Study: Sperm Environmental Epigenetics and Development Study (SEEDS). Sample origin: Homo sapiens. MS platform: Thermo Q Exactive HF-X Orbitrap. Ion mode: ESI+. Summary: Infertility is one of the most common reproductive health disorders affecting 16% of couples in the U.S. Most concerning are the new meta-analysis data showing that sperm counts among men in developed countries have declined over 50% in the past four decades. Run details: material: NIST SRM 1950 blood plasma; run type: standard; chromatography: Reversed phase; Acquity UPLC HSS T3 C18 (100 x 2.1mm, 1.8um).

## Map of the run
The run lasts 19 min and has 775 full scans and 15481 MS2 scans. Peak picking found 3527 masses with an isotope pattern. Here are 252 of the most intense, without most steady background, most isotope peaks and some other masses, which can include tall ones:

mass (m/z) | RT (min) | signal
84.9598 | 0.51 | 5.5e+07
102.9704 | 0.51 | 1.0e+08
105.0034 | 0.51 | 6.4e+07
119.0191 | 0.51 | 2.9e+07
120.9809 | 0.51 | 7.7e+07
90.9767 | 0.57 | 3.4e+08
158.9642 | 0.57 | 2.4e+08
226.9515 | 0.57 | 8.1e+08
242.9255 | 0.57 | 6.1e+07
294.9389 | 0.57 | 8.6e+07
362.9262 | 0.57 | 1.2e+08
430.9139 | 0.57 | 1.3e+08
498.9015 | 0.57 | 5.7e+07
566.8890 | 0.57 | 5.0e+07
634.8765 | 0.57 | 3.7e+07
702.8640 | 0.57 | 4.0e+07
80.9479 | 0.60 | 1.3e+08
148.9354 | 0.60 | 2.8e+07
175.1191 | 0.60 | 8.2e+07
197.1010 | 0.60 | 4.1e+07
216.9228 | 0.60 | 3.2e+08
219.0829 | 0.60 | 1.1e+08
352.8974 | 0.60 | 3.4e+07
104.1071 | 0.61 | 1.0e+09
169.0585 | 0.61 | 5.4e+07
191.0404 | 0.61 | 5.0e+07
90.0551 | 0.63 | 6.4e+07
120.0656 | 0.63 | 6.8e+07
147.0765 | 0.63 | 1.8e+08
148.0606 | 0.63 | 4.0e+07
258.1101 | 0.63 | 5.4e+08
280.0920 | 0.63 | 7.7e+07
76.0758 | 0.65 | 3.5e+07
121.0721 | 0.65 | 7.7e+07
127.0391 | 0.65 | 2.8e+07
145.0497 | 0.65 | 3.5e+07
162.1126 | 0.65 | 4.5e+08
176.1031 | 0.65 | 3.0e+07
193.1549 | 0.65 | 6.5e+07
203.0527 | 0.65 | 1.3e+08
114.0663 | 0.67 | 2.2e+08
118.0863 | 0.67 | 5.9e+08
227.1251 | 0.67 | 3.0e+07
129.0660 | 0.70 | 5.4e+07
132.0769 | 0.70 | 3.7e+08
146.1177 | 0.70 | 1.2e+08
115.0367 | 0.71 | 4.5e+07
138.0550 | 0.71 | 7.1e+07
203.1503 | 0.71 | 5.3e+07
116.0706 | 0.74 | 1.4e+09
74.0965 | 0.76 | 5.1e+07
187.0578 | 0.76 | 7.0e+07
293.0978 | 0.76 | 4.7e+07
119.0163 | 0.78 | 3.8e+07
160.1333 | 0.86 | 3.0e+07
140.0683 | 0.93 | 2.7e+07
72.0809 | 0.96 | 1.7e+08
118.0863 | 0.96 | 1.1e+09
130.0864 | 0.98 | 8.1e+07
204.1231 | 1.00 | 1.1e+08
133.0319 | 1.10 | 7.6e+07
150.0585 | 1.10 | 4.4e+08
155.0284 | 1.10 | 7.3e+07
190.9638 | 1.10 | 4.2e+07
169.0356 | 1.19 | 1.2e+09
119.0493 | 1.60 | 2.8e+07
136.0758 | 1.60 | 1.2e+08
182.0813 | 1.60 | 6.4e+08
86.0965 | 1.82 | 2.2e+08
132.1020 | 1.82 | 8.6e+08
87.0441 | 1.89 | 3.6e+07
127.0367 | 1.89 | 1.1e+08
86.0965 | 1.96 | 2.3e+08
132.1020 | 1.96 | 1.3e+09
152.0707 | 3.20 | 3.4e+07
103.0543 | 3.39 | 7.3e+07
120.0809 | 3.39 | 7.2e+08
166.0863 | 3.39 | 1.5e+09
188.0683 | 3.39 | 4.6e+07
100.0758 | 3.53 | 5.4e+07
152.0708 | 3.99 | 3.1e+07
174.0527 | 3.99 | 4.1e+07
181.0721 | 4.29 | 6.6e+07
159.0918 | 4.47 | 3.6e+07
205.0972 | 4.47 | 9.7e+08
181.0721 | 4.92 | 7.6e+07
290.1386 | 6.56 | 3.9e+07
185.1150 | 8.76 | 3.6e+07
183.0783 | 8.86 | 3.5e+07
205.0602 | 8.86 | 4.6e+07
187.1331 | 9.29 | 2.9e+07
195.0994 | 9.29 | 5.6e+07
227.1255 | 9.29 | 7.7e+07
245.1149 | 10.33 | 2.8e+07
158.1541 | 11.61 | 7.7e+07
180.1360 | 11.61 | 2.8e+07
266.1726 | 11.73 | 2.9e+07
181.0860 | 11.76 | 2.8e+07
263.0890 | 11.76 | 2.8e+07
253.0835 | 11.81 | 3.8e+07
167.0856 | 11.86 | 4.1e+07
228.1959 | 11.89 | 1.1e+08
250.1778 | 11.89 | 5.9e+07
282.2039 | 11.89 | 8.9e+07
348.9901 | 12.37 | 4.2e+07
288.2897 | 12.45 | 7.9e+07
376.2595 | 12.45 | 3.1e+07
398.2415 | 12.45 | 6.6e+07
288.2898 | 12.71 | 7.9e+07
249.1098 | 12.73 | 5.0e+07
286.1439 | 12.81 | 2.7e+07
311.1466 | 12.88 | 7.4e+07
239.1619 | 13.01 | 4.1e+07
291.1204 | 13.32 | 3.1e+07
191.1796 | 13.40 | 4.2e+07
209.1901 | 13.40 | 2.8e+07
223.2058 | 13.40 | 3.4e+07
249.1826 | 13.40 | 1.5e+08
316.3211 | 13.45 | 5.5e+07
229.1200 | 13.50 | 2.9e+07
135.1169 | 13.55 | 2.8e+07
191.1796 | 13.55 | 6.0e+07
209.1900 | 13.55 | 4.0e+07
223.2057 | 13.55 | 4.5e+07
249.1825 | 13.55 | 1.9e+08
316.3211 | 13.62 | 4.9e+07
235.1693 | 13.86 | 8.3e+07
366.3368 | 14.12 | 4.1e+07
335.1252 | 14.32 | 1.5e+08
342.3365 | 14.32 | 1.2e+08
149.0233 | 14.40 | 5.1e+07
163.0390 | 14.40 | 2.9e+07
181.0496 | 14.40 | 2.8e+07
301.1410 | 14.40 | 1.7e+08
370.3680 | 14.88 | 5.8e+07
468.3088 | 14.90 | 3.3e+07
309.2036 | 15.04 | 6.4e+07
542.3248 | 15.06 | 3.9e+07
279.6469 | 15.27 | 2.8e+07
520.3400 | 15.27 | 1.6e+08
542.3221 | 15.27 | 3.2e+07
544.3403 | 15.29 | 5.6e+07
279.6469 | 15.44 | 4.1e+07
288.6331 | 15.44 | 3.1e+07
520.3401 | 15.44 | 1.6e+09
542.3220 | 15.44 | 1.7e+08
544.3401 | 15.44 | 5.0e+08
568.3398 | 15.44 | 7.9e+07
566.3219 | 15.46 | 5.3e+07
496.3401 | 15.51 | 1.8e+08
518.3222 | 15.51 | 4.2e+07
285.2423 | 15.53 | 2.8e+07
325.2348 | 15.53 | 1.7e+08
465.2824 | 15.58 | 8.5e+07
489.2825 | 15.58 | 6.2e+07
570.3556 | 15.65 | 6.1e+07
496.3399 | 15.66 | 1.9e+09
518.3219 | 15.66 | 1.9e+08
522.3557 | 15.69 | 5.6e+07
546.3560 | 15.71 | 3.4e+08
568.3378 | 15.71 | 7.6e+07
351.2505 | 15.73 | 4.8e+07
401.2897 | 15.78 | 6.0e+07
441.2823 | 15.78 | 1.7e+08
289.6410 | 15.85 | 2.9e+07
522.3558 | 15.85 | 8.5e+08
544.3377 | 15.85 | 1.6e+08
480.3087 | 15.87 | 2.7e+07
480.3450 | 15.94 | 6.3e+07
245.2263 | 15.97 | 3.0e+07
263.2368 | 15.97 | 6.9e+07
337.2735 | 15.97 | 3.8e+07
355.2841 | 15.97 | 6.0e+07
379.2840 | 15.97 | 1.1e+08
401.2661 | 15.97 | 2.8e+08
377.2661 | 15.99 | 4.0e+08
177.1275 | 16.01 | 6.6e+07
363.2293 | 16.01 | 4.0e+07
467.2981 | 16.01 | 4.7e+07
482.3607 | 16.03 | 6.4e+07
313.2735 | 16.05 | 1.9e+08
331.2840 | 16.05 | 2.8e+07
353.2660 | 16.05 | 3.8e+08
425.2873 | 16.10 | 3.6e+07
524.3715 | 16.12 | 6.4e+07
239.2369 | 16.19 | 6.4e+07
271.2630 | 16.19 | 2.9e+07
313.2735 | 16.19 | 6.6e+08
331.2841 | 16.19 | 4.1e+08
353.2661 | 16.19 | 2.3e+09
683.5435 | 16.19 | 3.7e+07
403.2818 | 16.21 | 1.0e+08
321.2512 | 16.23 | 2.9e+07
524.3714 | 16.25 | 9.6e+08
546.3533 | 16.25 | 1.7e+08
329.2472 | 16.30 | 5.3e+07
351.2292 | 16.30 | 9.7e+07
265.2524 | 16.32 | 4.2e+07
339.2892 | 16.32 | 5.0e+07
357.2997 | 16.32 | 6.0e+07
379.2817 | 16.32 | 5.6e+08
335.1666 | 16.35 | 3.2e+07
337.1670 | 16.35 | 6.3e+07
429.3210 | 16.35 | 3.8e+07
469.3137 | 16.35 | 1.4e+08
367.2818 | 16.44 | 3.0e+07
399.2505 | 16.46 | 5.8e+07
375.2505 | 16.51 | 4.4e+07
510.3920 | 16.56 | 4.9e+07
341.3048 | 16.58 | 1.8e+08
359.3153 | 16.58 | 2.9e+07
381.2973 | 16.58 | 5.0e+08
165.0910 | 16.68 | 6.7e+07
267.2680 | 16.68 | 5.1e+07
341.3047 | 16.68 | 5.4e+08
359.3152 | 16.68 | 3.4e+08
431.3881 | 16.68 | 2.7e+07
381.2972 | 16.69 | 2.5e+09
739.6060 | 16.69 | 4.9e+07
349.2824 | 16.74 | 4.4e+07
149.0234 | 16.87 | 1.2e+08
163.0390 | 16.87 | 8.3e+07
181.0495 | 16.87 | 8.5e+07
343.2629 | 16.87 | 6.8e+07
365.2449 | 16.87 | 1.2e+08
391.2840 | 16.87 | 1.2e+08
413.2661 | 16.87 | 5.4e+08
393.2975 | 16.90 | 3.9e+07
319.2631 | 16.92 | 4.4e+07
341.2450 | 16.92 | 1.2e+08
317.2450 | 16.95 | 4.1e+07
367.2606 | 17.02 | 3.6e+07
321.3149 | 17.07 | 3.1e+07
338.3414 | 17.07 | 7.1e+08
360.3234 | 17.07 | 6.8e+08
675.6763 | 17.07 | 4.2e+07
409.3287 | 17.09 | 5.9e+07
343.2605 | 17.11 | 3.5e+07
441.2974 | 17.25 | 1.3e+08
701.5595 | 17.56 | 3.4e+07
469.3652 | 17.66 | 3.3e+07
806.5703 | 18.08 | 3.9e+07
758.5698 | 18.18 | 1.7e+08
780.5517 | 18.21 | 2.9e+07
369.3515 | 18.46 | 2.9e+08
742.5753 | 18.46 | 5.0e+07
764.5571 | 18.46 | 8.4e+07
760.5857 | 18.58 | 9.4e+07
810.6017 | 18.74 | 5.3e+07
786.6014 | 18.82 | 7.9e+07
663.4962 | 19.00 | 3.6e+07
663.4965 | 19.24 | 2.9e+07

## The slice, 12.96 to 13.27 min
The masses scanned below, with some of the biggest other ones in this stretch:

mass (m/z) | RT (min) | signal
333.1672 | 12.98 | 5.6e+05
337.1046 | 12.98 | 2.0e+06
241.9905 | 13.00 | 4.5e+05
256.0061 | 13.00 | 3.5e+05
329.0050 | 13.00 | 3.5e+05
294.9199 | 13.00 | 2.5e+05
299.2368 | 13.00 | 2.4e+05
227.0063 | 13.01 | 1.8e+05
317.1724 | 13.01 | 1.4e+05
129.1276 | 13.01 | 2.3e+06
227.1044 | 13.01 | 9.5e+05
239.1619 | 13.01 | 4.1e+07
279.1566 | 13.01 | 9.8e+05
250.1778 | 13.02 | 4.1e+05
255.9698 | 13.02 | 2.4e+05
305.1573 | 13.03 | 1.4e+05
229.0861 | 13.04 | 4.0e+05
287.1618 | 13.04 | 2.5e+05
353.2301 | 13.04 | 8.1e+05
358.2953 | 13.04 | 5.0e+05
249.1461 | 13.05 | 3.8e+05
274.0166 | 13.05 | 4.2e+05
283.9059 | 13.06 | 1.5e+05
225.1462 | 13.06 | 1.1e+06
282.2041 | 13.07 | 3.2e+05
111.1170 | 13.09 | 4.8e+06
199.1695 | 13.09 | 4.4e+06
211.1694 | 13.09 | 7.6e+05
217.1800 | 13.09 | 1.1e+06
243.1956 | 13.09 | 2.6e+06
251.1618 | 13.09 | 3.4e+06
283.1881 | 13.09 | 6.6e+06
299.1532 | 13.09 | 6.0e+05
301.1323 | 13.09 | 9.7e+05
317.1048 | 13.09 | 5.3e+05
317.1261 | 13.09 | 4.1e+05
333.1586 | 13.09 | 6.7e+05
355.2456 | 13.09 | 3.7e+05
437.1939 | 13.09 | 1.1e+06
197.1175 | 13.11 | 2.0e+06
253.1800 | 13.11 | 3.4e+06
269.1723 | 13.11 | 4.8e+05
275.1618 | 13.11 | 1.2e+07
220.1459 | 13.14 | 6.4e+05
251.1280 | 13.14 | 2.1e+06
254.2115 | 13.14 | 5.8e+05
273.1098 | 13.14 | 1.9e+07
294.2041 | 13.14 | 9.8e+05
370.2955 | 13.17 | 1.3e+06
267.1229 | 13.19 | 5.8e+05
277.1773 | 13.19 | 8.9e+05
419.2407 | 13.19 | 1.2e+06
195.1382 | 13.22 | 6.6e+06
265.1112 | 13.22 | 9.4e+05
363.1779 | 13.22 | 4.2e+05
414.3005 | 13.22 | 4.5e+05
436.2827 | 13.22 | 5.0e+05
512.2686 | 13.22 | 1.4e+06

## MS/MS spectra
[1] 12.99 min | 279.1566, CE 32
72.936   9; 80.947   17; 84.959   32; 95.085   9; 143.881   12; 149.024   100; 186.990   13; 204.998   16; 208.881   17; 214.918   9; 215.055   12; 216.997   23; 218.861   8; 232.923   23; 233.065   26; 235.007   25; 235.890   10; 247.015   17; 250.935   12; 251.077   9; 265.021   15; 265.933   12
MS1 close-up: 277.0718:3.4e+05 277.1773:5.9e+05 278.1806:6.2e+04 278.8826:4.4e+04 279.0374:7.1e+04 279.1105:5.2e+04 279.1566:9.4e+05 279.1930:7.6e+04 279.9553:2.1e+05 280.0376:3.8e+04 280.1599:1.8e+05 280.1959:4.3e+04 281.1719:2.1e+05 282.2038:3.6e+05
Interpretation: By mass alone: 95.085 C7H11+. No formula scored well. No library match.

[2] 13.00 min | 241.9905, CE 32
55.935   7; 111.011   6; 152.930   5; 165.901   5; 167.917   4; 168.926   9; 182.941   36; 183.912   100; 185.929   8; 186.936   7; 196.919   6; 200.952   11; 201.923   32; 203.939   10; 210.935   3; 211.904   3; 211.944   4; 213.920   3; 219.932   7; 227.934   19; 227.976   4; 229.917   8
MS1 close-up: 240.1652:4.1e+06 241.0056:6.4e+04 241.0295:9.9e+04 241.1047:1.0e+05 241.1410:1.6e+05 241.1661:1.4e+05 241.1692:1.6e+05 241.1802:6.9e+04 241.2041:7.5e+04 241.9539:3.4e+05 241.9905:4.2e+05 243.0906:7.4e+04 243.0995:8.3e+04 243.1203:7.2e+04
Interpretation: Reads as inorganic or metal-containing ion.

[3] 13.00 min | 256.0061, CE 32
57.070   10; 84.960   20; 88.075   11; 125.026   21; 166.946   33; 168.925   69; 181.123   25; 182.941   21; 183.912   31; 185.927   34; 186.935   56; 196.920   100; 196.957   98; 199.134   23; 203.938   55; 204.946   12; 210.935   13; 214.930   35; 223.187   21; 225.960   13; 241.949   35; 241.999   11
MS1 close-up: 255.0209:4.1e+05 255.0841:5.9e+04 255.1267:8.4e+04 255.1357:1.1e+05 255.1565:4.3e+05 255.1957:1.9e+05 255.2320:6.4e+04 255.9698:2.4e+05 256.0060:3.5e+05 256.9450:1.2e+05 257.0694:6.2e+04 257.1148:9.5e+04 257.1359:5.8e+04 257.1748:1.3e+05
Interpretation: Reads as inorganic or metal-containing ion. The spectrum may be mixed.

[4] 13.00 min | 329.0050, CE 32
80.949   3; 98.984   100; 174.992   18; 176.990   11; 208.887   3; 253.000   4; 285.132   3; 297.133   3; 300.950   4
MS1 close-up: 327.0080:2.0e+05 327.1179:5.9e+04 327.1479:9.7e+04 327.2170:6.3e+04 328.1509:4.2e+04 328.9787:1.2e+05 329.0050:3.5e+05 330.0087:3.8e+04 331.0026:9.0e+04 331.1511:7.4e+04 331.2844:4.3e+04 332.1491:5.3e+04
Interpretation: Tentative composition C9H19Cl3O4P+. The selected precursor is its M+2 isotope peak.

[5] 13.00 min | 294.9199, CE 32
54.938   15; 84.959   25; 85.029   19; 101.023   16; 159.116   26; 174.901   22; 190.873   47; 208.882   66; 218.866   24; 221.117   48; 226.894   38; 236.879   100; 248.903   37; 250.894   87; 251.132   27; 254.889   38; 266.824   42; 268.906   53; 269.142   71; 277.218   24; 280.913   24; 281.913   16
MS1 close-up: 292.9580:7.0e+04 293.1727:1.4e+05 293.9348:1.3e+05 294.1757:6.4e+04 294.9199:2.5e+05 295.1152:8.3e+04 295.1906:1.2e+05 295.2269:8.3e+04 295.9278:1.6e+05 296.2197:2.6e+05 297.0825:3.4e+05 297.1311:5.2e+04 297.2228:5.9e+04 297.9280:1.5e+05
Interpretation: Reads as inorganic or metal-containing ion. The spectrum may be mixed.

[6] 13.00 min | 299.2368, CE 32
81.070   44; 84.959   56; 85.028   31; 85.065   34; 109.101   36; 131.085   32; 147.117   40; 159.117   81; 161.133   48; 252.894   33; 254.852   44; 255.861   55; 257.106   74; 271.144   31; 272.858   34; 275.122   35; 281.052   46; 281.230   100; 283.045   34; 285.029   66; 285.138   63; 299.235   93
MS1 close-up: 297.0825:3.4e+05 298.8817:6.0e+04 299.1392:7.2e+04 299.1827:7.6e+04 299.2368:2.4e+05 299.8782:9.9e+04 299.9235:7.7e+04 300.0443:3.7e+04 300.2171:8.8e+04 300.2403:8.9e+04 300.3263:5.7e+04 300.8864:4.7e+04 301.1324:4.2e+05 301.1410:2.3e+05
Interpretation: By mass alone: 161.133 C12H17+, 159.117 C12H15+, 147.117 C11H15+, 131.085 C10H11+, 109.101 C8H13+, 85.065 C5H9O+, 85.028 C4H5O2+, 81.070 C6H9+. No formula scored well. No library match. The spectrum may be mixed.

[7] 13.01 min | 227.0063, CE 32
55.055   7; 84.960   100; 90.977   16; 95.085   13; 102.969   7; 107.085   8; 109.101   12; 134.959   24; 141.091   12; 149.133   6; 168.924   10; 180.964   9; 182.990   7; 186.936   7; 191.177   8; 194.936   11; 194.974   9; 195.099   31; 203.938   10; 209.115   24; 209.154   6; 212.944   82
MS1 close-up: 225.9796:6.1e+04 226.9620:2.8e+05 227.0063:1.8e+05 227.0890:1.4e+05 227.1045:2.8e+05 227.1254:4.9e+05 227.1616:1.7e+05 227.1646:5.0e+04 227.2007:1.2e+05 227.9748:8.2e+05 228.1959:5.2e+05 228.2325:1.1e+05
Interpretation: No formula scored well. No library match. The spectrum may be mixed.

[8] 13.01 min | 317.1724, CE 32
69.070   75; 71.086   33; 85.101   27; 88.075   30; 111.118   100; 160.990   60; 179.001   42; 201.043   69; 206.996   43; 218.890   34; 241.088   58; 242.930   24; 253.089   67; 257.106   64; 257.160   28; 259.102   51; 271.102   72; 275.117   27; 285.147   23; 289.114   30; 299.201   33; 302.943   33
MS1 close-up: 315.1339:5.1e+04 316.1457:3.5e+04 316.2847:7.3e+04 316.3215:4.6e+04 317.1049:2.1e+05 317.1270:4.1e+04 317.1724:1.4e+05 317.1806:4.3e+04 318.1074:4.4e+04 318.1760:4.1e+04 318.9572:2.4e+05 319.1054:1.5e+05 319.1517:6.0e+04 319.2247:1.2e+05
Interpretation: Composition C17H26NaO4+; not identified further. Another ion of the same compound would help confirm this. Some main peaks are unassigned, so the spectrum may be mixed. The spectrum may be mixed.

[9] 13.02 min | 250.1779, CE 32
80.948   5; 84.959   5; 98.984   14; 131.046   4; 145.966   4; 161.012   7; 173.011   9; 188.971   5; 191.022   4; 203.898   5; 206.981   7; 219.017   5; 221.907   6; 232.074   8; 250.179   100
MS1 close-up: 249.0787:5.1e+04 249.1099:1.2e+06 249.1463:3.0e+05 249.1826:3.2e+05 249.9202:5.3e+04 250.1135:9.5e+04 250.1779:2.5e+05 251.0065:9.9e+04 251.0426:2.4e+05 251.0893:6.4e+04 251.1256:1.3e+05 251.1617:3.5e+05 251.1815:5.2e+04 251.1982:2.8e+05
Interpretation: Composition C13H25NNaO2+; not identified further. Another ion of the same compound would help confirm this.

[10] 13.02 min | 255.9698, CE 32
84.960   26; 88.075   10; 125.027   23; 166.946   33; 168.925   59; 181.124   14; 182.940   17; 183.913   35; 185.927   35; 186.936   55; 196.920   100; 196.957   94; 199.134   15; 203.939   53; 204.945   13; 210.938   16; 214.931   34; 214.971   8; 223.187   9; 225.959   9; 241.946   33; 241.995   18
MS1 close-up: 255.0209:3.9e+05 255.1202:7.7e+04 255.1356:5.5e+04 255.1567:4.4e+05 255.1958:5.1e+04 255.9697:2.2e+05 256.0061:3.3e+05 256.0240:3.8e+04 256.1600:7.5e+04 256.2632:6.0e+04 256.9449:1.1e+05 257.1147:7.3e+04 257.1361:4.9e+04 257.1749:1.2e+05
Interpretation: Reads as inorganic or metal-containing ion. The spectrum may be mixed.

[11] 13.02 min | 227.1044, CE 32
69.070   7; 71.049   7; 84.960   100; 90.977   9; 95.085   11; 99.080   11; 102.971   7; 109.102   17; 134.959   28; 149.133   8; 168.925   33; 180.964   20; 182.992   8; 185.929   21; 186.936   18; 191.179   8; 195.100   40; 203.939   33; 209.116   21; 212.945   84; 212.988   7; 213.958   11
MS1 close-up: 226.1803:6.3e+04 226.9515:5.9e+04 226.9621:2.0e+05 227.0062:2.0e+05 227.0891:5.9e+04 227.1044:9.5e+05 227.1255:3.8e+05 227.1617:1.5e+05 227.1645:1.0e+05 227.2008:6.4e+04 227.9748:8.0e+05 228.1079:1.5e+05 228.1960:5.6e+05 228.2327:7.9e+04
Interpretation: By mass alone: 109.102 C8H13+, 95.085 C7H11+, 71.049 C4H7O+, 69.070 C5H9+. No formula scored well. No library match. The spectrum may be mixed.

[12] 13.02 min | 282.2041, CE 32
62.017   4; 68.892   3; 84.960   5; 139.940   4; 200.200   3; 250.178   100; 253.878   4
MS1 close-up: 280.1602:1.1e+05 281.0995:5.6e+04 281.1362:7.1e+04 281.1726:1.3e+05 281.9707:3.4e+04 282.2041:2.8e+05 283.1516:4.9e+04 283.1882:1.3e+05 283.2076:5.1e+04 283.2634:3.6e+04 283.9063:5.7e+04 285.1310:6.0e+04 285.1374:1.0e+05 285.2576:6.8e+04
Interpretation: Losses from the precursor: CH4O to 250.178. No formula scored well. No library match.

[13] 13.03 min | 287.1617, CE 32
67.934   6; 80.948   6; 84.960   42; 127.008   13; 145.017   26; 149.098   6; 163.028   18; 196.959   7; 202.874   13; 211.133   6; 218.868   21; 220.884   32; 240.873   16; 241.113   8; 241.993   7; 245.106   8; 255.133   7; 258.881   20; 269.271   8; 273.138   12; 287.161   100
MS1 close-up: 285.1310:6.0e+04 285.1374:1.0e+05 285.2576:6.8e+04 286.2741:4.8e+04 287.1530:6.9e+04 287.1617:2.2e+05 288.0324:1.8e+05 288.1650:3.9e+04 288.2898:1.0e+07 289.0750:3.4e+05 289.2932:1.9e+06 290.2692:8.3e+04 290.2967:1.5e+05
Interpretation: Tentative composition C16H24NaO3+. Another ion of the same compound would help confirm this. Some main peaks are unassigned, so the spectrum may be mixed.

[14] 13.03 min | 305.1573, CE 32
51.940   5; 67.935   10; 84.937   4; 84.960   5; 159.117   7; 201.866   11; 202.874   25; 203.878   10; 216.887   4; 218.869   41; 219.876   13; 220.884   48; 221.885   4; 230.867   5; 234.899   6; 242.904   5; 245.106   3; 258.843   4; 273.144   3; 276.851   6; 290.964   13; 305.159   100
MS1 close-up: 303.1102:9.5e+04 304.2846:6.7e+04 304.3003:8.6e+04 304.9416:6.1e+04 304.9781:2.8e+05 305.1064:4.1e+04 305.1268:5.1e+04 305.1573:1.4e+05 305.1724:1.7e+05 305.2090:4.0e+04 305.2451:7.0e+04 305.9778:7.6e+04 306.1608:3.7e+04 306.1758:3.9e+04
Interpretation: By mass alone: 159.117 C12H15+. No formula scored well. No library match. The spectrum may be mixed.

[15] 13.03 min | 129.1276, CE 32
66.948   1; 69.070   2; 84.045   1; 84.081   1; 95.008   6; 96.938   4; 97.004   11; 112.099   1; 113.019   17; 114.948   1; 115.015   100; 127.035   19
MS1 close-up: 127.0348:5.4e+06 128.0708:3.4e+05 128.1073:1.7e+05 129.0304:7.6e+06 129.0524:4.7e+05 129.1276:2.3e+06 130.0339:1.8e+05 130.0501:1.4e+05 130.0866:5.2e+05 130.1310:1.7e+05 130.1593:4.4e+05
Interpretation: C8H17O+; most likely C8H16O as [M+H]+. No structure assigned. Some main peaks are unassigned, so the spectrum may be mixed. The spectrum may be mixed.

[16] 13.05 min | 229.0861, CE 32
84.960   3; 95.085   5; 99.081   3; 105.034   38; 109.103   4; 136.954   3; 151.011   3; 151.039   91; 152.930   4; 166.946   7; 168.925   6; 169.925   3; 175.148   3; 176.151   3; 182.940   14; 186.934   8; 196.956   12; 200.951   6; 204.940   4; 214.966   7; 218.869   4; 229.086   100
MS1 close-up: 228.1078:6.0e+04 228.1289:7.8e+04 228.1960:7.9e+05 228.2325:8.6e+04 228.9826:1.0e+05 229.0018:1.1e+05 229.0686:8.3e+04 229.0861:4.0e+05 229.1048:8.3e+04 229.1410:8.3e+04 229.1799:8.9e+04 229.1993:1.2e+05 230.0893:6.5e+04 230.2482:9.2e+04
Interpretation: Likely oxybenzone, COc1ccc(C(=O)c2ccccc2)c(O)c1 or a close isomer (C14H12O3, [M+H]+). Class: Benzene and substituted derivatives. The spectrum may be mixed.
Fragment ions:
105.034 C7H5O+
151.039 C8H7O3+
229.086 C14H13O3+ precursor
Candidates for C14H12O3 [M+H]+, with the chance of each:
oxybenzone, COc1ccc(C(=O)c2ccccc2)c(O)c1 (0.43)
other (0.57)

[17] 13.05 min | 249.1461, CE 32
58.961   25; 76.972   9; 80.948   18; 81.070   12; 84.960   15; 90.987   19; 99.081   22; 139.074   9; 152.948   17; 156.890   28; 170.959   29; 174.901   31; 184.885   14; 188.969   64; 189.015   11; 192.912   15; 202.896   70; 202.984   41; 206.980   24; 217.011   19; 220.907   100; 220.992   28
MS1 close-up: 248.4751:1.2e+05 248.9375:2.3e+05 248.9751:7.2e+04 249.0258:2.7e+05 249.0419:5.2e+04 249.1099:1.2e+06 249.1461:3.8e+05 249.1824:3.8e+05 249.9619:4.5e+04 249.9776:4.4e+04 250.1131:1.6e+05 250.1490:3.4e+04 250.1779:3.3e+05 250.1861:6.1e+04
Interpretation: Reads as inorganic or metal-containing ion. The spectrum may be mixed.

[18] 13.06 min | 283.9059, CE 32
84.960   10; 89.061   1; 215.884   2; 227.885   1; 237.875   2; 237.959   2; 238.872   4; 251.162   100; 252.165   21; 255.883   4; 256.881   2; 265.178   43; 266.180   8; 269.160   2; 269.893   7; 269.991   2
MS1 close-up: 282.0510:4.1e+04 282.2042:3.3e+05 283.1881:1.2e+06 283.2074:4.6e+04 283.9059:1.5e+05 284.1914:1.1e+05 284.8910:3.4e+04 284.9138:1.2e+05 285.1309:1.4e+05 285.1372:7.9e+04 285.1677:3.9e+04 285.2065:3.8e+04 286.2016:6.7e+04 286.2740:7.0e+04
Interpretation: Reads as inorganic or metal-containing ion. A better scan would help confirm this. The spectrum may be mixed.

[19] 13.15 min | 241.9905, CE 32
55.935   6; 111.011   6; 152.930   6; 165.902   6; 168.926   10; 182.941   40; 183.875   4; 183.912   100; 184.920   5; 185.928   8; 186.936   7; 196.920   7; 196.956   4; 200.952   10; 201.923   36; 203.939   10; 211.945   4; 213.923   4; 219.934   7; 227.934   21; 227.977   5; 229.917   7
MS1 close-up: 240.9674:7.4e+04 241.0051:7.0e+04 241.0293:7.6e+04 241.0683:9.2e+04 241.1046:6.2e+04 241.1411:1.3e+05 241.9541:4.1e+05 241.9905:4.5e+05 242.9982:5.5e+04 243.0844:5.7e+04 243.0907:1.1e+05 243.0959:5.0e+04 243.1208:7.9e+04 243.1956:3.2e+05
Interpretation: Reads as inorganic or metal-containing ion.

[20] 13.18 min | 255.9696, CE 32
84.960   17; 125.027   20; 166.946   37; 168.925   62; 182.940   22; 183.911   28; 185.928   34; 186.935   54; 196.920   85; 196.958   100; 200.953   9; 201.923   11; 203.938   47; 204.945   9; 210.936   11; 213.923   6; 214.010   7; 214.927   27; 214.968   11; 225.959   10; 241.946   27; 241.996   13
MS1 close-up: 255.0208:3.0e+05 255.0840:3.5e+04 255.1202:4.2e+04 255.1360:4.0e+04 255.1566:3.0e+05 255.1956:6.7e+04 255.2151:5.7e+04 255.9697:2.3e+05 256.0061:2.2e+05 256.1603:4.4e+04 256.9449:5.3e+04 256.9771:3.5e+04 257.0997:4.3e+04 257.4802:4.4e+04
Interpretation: Reads as inorganic or metal-containing ion. The spectrum may be mixed.

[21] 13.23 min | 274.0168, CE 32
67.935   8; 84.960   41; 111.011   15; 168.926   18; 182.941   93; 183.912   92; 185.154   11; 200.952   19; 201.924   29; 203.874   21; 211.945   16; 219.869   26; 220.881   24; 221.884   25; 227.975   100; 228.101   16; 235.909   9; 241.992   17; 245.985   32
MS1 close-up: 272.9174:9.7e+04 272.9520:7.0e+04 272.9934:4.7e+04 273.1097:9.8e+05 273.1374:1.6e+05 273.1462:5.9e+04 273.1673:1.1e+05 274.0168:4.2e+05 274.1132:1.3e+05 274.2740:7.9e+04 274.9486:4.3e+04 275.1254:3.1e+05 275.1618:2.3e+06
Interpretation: Reads as inorganic or metal-containing ion.

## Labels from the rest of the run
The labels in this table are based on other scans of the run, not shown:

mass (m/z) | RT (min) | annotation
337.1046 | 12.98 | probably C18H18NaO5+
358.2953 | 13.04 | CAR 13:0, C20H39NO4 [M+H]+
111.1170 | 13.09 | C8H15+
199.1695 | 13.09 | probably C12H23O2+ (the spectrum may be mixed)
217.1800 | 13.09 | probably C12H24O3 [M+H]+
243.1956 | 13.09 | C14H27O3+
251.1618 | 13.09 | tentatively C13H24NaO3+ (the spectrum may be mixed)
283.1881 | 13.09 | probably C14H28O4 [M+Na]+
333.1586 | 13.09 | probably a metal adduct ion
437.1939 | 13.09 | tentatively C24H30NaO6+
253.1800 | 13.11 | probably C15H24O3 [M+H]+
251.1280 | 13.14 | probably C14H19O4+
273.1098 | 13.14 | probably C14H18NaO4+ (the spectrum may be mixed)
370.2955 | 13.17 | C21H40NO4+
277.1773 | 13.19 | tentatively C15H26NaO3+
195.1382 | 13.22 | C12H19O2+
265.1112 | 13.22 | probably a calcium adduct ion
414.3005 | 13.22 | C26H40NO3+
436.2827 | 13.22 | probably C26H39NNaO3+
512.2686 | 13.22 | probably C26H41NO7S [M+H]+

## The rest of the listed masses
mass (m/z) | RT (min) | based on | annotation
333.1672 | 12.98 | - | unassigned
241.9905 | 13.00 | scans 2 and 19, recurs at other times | probably an inorganic or metal-containing ion (perhaps background, or a peak's tail)
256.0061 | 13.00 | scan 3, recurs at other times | probably an inorganic or metal-containing ion (perhaps background, or a peak's tail)
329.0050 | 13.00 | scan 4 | perhaps an isotope peak of C9H19Cl3O4P+
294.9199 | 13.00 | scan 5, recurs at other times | probably an inorganic or metal-containing ion (perhaps background, or a peak's tail)
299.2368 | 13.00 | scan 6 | unassigned
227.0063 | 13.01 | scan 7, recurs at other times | unassigned (perhaps background, or a peak's tail)
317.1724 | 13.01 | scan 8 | probably C17H26NaO4+ (the spectrum may be mixed)
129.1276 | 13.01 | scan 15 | probably C8H16O [M+H]+ (the spectrum may be mixed)
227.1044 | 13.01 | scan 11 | unassigned
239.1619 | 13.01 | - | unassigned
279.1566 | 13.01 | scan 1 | unassigned
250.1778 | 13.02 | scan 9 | probably C13H25NNaO2+
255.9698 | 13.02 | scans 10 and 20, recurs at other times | probably an inorganic or metal-containing ion (perhaps background, or a peak's tail)
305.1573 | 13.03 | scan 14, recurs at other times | unassigned (perhaps background, or a peak's tail)
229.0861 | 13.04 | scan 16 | likely oxybenzone or an isomer, C14H12O3 [M+H]+ (the spectrum may be mixed)
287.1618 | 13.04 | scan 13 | tentatively C16H24NaO3+ (the spectrum may be mixed)
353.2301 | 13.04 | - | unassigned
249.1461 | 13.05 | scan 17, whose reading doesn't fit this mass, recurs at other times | unassigned (perhaps background, or a peak's tail)
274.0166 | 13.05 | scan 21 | probably an inorganic or metal-containing ion
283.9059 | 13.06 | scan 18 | probably an inorganic or metal-containing ion
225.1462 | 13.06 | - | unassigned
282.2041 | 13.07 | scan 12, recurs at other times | unassigned (perhaps background, or a peak's tail)
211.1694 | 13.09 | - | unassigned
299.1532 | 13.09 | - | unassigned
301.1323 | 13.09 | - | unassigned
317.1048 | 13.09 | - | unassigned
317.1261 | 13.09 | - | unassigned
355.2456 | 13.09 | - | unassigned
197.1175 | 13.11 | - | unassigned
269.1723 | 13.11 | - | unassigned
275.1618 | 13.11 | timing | probably [M+Na]+ of the molecule that gives 253.1800 (C15H24O3)
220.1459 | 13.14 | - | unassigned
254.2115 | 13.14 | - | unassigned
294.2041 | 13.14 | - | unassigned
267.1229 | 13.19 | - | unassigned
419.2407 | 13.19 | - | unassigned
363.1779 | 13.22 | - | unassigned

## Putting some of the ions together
- At 13.11 min, 2 masses probably come from one molecule, C15H24O3: 253.1800 [M+H]+ and 275.1618 [M+Na]+.